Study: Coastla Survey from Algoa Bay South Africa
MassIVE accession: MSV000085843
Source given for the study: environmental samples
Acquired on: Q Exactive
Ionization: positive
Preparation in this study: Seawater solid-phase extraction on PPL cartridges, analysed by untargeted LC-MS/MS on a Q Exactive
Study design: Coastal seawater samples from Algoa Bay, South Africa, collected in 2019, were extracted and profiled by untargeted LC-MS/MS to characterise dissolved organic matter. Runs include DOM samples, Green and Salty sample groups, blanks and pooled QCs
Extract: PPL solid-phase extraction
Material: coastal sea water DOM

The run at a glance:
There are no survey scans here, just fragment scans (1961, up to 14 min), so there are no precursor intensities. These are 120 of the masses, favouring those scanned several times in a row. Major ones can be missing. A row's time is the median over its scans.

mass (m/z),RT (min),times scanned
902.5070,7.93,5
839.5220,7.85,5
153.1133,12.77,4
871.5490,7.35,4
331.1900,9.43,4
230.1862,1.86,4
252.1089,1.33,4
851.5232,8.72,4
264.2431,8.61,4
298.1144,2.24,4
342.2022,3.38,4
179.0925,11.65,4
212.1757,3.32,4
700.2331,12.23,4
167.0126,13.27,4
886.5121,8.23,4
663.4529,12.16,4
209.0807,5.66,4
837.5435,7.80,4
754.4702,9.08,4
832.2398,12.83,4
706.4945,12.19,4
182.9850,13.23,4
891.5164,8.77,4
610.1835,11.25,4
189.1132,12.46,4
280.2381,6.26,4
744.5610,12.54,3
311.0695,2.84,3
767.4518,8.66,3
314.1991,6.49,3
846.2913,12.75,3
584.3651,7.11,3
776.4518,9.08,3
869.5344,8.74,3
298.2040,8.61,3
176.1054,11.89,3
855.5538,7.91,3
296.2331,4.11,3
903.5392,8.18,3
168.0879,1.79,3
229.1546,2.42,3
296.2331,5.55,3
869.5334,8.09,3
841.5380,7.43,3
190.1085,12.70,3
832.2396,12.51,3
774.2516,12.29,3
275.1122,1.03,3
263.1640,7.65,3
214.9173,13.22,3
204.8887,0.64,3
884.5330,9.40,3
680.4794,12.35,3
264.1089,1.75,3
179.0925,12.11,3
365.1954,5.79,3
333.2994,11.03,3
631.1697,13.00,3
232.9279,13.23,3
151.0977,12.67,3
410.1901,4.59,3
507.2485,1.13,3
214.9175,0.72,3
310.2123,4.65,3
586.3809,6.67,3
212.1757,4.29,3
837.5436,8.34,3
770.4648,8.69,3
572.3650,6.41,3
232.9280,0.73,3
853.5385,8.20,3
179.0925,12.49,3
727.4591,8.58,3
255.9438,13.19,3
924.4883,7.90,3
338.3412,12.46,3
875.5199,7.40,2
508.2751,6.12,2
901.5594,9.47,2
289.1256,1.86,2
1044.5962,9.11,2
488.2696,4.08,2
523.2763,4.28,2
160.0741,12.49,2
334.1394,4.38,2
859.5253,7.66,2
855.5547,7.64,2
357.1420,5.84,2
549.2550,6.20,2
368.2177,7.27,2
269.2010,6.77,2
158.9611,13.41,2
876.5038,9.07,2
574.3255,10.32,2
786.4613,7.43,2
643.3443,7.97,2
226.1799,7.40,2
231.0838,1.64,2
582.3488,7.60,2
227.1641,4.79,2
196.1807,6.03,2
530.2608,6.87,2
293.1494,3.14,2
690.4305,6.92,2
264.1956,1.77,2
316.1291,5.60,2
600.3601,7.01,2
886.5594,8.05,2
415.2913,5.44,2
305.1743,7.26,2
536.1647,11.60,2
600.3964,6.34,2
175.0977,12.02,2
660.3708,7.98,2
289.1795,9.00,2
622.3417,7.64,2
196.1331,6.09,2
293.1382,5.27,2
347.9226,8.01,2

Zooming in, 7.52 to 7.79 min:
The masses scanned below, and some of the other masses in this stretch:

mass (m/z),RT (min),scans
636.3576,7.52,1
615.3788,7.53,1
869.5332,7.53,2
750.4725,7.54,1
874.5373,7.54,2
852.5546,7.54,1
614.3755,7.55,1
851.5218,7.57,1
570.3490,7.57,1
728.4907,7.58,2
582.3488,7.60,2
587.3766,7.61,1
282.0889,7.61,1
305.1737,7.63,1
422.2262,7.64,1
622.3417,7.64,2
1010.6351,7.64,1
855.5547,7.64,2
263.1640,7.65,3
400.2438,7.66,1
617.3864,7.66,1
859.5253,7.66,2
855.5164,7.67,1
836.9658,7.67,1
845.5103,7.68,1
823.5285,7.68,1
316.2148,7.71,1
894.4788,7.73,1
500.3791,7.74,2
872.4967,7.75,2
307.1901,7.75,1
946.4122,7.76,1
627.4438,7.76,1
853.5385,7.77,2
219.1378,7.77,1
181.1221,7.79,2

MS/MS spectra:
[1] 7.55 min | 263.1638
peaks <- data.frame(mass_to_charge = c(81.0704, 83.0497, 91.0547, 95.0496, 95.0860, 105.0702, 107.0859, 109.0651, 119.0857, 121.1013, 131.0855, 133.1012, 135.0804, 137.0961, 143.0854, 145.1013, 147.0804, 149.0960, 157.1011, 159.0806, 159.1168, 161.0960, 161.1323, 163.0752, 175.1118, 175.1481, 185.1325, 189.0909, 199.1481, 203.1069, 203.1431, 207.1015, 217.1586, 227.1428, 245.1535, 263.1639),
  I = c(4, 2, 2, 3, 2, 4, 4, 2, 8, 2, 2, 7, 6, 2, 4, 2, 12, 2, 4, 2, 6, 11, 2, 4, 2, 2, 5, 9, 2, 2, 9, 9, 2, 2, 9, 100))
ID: Ion formula C16H23O3+; adduct and structure open. (p = 1.00).
Fragment ions:
- 81.0704 C6H9+
- 83.0497 C5H7O+
- 91.0547 C7H7+
- 95.0496 C6H7O+
- 95.0860 C7H11+
- 105.0702 C8H9+
- 107.0859 C8H11+
- 109.0651 C7H9O+
- 119.0857 C9H11+
- 121.1013 C9H13+
- 131.0855 C10H11+
- 133.1012 C10H13+
- 135.0804 C9H11O+
- 137.0961 C9H13O+
- 143.0854 C11H11+
- 145.1013 C11H13+
- 147.0804 C10H11O+
- 149.0960 C10H13O+
- 157.1011 C12H13+
- 159.0806 C11H11O+
- 159.1168 C12H15+
- 161.0960 C11H13O+
- 161.1323 C12H17+
- 163.0752 C10H11O2+
- 175.1118 C12H15O+ (C4H8O2 lost)
- 175.1481 C13H19+ (C3H4O3 lost)
- 185.1325 C14H17+ (C2H6O3 lost)
- 189.0909 C12H13O2+ (C4H10O lost)
- 199.1481 C15H19+ (CH2O2 + H2O lost)
- 203.1069 C13H15O2+ (C3H8O lost)
- 203.1431 C14H19O+ (C2H4O2 lost)
- 207.1015 C12H15O3+ (C4H8 lost)
- 217.1586 C15H21O+ (CH2O2 lost)
- 227.1428 C16H19O+ (2 H2O lost)
- 245.1535 C16H21O2+ (H2O lost)
- 263.1639 precursor

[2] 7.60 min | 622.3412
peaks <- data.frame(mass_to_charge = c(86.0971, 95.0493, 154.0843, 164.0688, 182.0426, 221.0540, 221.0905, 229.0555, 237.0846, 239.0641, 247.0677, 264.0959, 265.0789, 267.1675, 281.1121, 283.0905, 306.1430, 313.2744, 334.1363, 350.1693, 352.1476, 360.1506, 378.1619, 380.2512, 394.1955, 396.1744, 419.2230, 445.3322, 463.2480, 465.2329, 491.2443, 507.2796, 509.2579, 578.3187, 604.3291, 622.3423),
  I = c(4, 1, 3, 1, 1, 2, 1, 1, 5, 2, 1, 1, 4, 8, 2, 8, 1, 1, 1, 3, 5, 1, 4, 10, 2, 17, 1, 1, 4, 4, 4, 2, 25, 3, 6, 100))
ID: Likely formula C28H49N5O9 ([M+Na]+, ion C28H49N5NaO9+). (p = 0.99).
Fragment ions:
- 86.0971 C5H12N+
- 154.0843 C6H13NNaO2+
- 182.0426 C6H9NNaO4+
- 221.0540 C8H10N2NaO4+
- 237.0846 C9H14N2NaO4+
- 239.0641 C8H12N2NaO5+
- 264.0959 C10H15N3NaO4+
- 265.0789 C7H13N4O7+
- 267.1675 C9H23N4O5+
- 281.1121 C11H18N2NaO5+
- 283.0905 C10H16N2NaO6+
- 306.1430 C13H21N3NaO4+
- 313.2744 C19H37O3+
- 334.1363 C11H20N5O7+
- 350.1693 C15H25N3NaO5+
- 380.2512 C15H34N5O6+
- 465.2329 C20H34N4NaO7+
- 507.2796 C23H40N4NaO7+
- 509.2579 C22H38N4NaO8+
- 622.3423 precursor

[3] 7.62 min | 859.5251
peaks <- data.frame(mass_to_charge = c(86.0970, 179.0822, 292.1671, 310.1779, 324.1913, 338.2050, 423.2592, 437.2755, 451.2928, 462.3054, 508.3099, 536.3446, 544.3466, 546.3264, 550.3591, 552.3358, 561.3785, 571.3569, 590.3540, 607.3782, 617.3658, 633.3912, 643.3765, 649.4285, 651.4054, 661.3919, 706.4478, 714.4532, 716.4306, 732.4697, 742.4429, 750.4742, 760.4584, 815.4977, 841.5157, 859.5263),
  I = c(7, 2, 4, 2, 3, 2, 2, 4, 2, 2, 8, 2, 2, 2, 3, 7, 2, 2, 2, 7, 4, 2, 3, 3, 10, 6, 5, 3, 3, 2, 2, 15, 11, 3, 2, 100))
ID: Neutral losses: H2O to 841.5157. Fragments with one fitting formula: 86.0970 C5H12N+.

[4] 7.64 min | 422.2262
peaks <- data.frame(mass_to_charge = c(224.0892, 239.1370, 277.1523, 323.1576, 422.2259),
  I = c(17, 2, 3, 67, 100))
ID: Likely formula C19H33N3O6 ([M+Na]+, ion C19H33N3NaO6+). Another ion of the same compound would help confirm this. (p = 0.85).
Fragment ions:
- 277.1523 C13H22N2NaO3+
- 323.1576 C14H24N2NaO5+ (C5H9NO lost)
- 422.2259 precursor

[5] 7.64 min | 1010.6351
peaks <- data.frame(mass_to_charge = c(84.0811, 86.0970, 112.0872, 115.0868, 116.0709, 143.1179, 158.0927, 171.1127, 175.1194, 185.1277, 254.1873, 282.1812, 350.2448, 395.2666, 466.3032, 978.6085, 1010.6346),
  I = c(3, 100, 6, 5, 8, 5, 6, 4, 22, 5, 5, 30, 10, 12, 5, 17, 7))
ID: Fragments with one fitting formula: 158.0927 C6H12N3O2+, 143.1179 C7H15N2O+, 116.0709 C5H10NO2+, 115.0868 C5H11N2O+, 112.0872 C5H10N3+, 86.0970 C5H12N+.

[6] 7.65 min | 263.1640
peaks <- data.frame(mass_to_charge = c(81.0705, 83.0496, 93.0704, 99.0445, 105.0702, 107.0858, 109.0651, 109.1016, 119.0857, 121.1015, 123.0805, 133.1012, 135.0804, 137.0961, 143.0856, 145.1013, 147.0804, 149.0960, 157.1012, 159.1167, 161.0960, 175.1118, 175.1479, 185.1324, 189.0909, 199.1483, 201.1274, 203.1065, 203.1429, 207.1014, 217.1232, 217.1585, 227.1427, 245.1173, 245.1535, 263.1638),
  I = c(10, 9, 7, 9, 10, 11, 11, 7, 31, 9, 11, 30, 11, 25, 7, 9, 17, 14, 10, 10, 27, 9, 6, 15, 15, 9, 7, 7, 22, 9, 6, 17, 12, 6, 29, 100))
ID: Ion formula C16H23O3+; adduct and structure open. (p = 1.00).
Fragment ions:
- 81.0705 C6H9+
- 83.0496 C5H7O+
- 93.0704 C7H9+
- 99.0445 C5H7O2+
- 105.0702 C8H9+
- 107.0858 C8H11+
- 109.0651 C7H9O+
- 109.1016 C8H13+
- 119.0857 C9H11+
- 121.1015 C9H13+
- 123.0805 C8H11O+
- 133.1012 C10H13+
- 135.0804 C9H11O+
- 137.0961 C9H13O+
- 143.0856 C11H11+
- 145.1013 C11H13+
- 147.0804 C10H11O+
- 149.0960 C10H13O+
- 157.1012 C12H13+
- 159.1167 C12H15+
- 161.0960 C11H13O+
- 175.1118 C12H15O+ (C4H8O2 lost)
- 175.1479 C13H19+ (C3H4O3 lost)
- 185.1324 C14H17+ (C2H6O3 lost)
- 189.0909 C12H13O2+ (C4H10O lost)
- 199.1483 C15H19+ (CH2O2 + H2O lost)
- 201.1274 C14H17O+ (C2H6O2 lost)
- 203.1065 C13H15O2+ (C3H8O lost)
- 203.1429 C14H19O+ (C2H4O2 lost)
- 207.1014 C12H15O3+ (C4H8 lost)
- 217.1232 C14H17O2+ (C2H6O lost)
- 217.1585 C15H21O+ (CH2O2 lost)
- 227.1427 C16H19O+ (2 H2O lost)
- 245.1535 C16H21O2+ (H2O lost)
- 263.1638 precursor

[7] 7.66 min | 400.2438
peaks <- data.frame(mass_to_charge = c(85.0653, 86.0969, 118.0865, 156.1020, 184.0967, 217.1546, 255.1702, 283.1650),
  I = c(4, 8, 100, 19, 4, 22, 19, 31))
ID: Comes out with scan 4, and together they fit one molecule, C19H33N3O6, as [M+Na]+ there and [M+H]+ here. The ion is then C19H34N3O6+.
Ranked candidates for C19H33N3O6 [M+H]+:
- 0.08 CC(C)CC(=O)C(=O)NC(C)C(=O)NC(C(=O)NC(C(=O)O)C(C)C)C(C)C (in silico)
- 0.03 CCC(C)C(=O)C(=O)NC(C)C(=O)NC(C(=O)NC(C(=O)O)C(C)C)C(C)C (in silico)
- 0.89 none of these
Fragment ions:
- 86.0969 C5H12N+
- 118.0865 C5H12NO2+
- 156.1020 C8H14NO2+
- 184.0967 C9H14NO3+
- 217.1546 C10H21N2O3+
- 255.1702 C13H23N2O3+
- 283.1650 C14H23N2O4+

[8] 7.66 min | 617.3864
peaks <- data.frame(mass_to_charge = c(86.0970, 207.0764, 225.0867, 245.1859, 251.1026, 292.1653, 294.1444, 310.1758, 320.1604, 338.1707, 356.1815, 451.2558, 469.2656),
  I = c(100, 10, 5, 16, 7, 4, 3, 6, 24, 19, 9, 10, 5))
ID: Comes out with scan 2, and together they fit one molecule, C28H49N5O9, as [M+Na]+ there and [M+NH4]+ here. So this ion is probably C28H53N6O9+.
Fragment ions:
- 86.0970 C5H12N+
- 207.0764 C10H11N2O3+
- 225.0867 C10H13N2O4+
- 245.1859 C12H25N2O3+
- 251.1026 C12H15N2O4+
- 320.1604 C16H22N3O4+
- 356.1815 C16H26N3O6+
- 469.2656 C22H37N4O7+

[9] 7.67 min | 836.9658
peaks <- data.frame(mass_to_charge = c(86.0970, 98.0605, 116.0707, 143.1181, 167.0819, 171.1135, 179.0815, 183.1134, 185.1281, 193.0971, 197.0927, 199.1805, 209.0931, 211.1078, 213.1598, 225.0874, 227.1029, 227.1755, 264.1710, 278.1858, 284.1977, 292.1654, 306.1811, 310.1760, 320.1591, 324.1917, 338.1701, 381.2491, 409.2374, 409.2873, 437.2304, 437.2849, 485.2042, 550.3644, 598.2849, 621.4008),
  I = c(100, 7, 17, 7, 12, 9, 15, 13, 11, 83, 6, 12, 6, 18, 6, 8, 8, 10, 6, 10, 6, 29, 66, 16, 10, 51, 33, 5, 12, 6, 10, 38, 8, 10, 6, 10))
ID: Fragments with one fitting formula: 171.1135 C8H15N2O2+, 167.0819 C8H11N2O2+, 143.1181 C7H15N2O+, 116.0707 C5H10NO2+, 98.0605 C5H8NO+, 86.0970 C5H12N+.

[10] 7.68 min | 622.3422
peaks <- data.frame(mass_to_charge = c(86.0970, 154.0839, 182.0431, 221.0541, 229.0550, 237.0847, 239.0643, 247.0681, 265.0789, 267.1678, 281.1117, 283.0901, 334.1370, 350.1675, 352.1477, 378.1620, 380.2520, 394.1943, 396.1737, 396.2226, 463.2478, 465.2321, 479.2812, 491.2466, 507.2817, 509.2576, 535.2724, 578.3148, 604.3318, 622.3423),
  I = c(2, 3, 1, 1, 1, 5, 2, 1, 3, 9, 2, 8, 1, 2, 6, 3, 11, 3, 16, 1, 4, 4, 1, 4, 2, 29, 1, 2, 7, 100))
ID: Likely formula C28H49N5O9 ([M+Na]+, ion C28H49N5NaO9+). (p = 0.99).
Fragment ions:
- 86.0970 C5H12N+
- 154.0839 C6H13NNaO2+
- 182.0431 C6H9NNaO4+
- 237.0847 C9H14N2NaO4+
- 239.0643 C8H12N2NaO5+
- 265.0789 C7H13N4O7+
- 281.1117 C11H18N2NaO5+
- 350.1675 C12H24N5O7+
- 394.1943 C14H28N5O8+
- 465.2321 C20H34N4NaO7+
- 509.2576 C22H38N4NaO8+
- 604.3318 C28H47N5NaO8+ (H2O lost)
- 622.3423 precursor

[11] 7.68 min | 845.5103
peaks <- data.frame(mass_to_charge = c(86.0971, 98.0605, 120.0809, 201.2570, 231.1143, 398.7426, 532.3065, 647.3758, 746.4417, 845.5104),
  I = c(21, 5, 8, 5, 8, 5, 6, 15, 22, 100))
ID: Fragments with one fitting formula: 120.0809 C8H10N+, 98.0605 C5H8NO+, 86.0971 C5H12N+.

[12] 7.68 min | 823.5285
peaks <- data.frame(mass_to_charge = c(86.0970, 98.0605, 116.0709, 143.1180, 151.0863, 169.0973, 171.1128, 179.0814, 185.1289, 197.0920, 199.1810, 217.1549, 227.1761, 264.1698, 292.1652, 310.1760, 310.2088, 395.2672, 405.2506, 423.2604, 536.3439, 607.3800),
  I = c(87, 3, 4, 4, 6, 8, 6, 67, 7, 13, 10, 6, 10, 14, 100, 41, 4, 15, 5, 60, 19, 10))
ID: Fragments with one fitting formula: 169.0973 C8H13N2O2+, 86.0970 C5H12N+.

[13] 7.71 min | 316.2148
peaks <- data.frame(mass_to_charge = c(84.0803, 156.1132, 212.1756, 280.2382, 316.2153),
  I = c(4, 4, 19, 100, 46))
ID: Neutral losses: HCl to 280.2382. Tentative formulas, best first: C16H31ClN3O+ 0.12.

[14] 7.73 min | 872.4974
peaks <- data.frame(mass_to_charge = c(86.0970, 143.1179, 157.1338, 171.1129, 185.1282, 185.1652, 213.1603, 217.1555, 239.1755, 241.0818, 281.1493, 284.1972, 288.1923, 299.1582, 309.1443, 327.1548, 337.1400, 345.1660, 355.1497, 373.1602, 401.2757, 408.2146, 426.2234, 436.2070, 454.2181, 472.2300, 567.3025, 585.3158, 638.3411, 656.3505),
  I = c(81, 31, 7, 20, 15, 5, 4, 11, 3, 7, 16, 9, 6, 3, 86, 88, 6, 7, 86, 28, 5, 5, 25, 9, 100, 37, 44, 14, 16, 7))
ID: Fragments with one fitting formula: 171.1129 C8H15N2O2+, 157.1338 C8H17N2O+, 143.1179 C7H15N2O+, 86.0970 C5H12N+.

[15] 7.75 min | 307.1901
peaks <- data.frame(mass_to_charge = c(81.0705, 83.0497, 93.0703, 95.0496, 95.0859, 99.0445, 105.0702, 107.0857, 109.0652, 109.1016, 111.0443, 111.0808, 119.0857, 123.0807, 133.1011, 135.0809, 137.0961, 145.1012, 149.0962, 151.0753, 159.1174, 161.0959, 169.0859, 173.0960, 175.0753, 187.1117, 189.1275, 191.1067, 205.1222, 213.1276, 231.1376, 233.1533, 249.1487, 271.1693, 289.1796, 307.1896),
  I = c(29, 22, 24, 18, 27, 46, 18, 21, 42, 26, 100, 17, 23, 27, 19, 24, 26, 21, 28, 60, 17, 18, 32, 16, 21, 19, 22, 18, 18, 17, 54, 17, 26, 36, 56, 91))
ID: Ion formula C18H27O4+; adduct and structure open. (p = 0.99).
Fragment ions:
- 81.0705 C6H9+
- 83.0497 C5H7O+
- 93.0703 C7H9+
- 95.0496 C6H7O+
- 95.0859 C7H11+
- 99.0445 C5H7O2+
- 105.0702 C8H9+
- 107.0857 C8H11+
- 109.0652 C7H9O+
- 109.1016 C8H13+
- 111.0443 C6H7O2+
- 111.0808 C7H11O+
- 119.0857 C9H11+
- 123.0807 C8H11O+
- 133.1011 C10H13+
- 135.0809 C9H11O+
- 137.0961 C9H13O+
- 145.1012 C11H13+
- 149.0962 C10H13O+
- 151.0753 C9H11O2+
- 159.1174 C12H15+
- 161.0959 C11H13O+
- 169.0859 C9H13O3+
- 173.0960 C12H13O+
- 175.0753 C11H11O2+
- 187.1117 C13H15O+
- 189.1275 C13H17O+
- 191.1067 C12H15O2+
- 205.1222 C13H17O2+
- 213.1276 C15H17O+
- 231.1376 C15H19O2+ (C3H8O2 lost)
- 233.1533 C15H21O2+ (C3H6O2 lost)
- 249.1487 C15H21O3+ (C3H6O lost)
- 271.1693 C18H23O2+ (2 H2O lost)
- 289.1796 C18H25O3+ (H2O lost)
- 307.1896 precursor

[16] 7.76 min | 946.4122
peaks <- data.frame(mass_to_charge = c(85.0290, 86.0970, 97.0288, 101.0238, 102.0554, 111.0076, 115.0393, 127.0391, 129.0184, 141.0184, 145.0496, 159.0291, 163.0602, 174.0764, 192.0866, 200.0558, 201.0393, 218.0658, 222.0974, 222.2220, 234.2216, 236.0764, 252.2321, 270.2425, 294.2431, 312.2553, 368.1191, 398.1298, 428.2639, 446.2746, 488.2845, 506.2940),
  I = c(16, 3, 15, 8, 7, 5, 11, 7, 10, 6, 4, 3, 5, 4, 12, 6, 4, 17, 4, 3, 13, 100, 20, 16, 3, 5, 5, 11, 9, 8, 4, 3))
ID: Fragments with one fitting formula: 127.0391 C6H7O3+, 115.0393 C5H7O3+, 102.0554 C4H8NO2+, 101.0238 C4H5O3+, 97.0288 C5H5O2+, 85.0290 C4H5O2+.

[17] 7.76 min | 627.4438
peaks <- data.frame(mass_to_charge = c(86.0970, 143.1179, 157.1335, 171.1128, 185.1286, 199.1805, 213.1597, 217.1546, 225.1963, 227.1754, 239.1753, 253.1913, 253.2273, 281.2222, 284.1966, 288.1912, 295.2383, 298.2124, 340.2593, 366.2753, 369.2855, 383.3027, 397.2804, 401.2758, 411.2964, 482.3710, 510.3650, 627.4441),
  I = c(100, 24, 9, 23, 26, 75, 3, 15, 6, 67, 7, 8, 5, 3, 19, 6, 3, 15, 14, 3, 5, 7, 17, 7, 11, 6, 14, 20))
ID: Fragments with one fitting formula: 143.1179 C7H15N2O+, 86.0970 C5H12N+. Tentative formulas, best first: C31H59N6O7+ 0.34.

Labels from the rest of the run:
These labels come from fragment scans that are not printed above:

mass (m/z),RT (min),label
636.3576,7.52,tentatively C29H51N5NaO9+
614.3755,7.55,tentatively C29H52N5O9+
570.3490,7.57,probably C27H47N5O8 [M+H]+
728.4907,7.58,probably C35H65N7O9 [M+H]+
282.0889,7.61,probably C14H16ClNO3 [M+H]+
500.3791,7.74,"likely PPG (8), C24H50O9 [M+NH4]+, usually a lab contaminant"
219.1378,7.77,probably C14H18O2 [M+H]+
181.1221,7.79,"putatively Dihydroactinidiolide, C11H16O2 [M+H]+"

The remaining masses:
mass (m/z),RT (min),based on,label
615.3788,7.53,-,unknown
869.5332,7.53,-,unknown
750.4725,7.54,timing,probably [M+Na]+ of the molecule that gives 728.4907 (C35H65N7O9)
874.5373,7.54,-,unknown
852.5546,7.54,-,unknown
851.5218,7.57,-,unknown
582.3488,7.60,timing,probably [M+H-H2O]+ of the molecule that gives 617.3864 (C28H49N5O9)
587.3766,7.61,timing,probably [M+NH4]+ of the molecule that gives 570.3490 (C27H47N5O8)
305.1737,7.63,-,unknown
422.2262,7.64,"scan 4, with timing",probably [M+Na]+ of the molecule that gives 400.2438 (C19H33N3O6)
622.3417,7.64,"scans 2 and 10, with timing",probably [M+Na]+ of the molecule that gives 617.3864 (C28H49N5O9)
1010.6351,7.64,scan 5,unknown
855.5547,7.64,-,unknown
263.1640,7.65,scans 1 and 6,C16H23O3+
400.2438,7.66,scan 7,probably C19H33N3O6 [M+H]+
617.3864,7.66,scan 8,probably C28H49N5O9 [M+NH4]+
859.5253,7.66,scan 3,unknown
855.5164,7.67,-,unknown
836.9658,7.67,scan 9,unknown
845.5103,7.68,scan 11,unknown
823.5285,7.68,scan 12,unknown
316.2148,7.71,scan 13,unknown
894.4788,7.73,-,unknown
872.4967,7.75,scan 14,unknown
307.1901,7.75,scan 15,C18H27O4+
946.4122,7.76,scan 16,unknown
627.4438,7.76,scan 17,unknown
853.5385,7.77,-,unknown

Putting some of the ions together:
- At 7.57 min, 2 masses probably come from one molecule, C27H47N5O8: 570.3490 [M+H]+ and 587.3766 [M+NH4]+.
- At 7.58 min, 2 masses probably come from one molecule, C35H65N7O9: 728.4907 [M+H]+ and 750.4725 [M+Na]+.
- At 7.66 min, 2 masses probably come from one molecule, C19H33N3O6: 400.2438 [M+H]+ and 422.2262 [M+Na]+.
- At 7.66 min, 3 masses probably come from one molecule, C28H49N5O9: 617.3864 [M+NH4]+, 622.3417 [M+Na]+ and 582.3488 [M+H-H2O]+.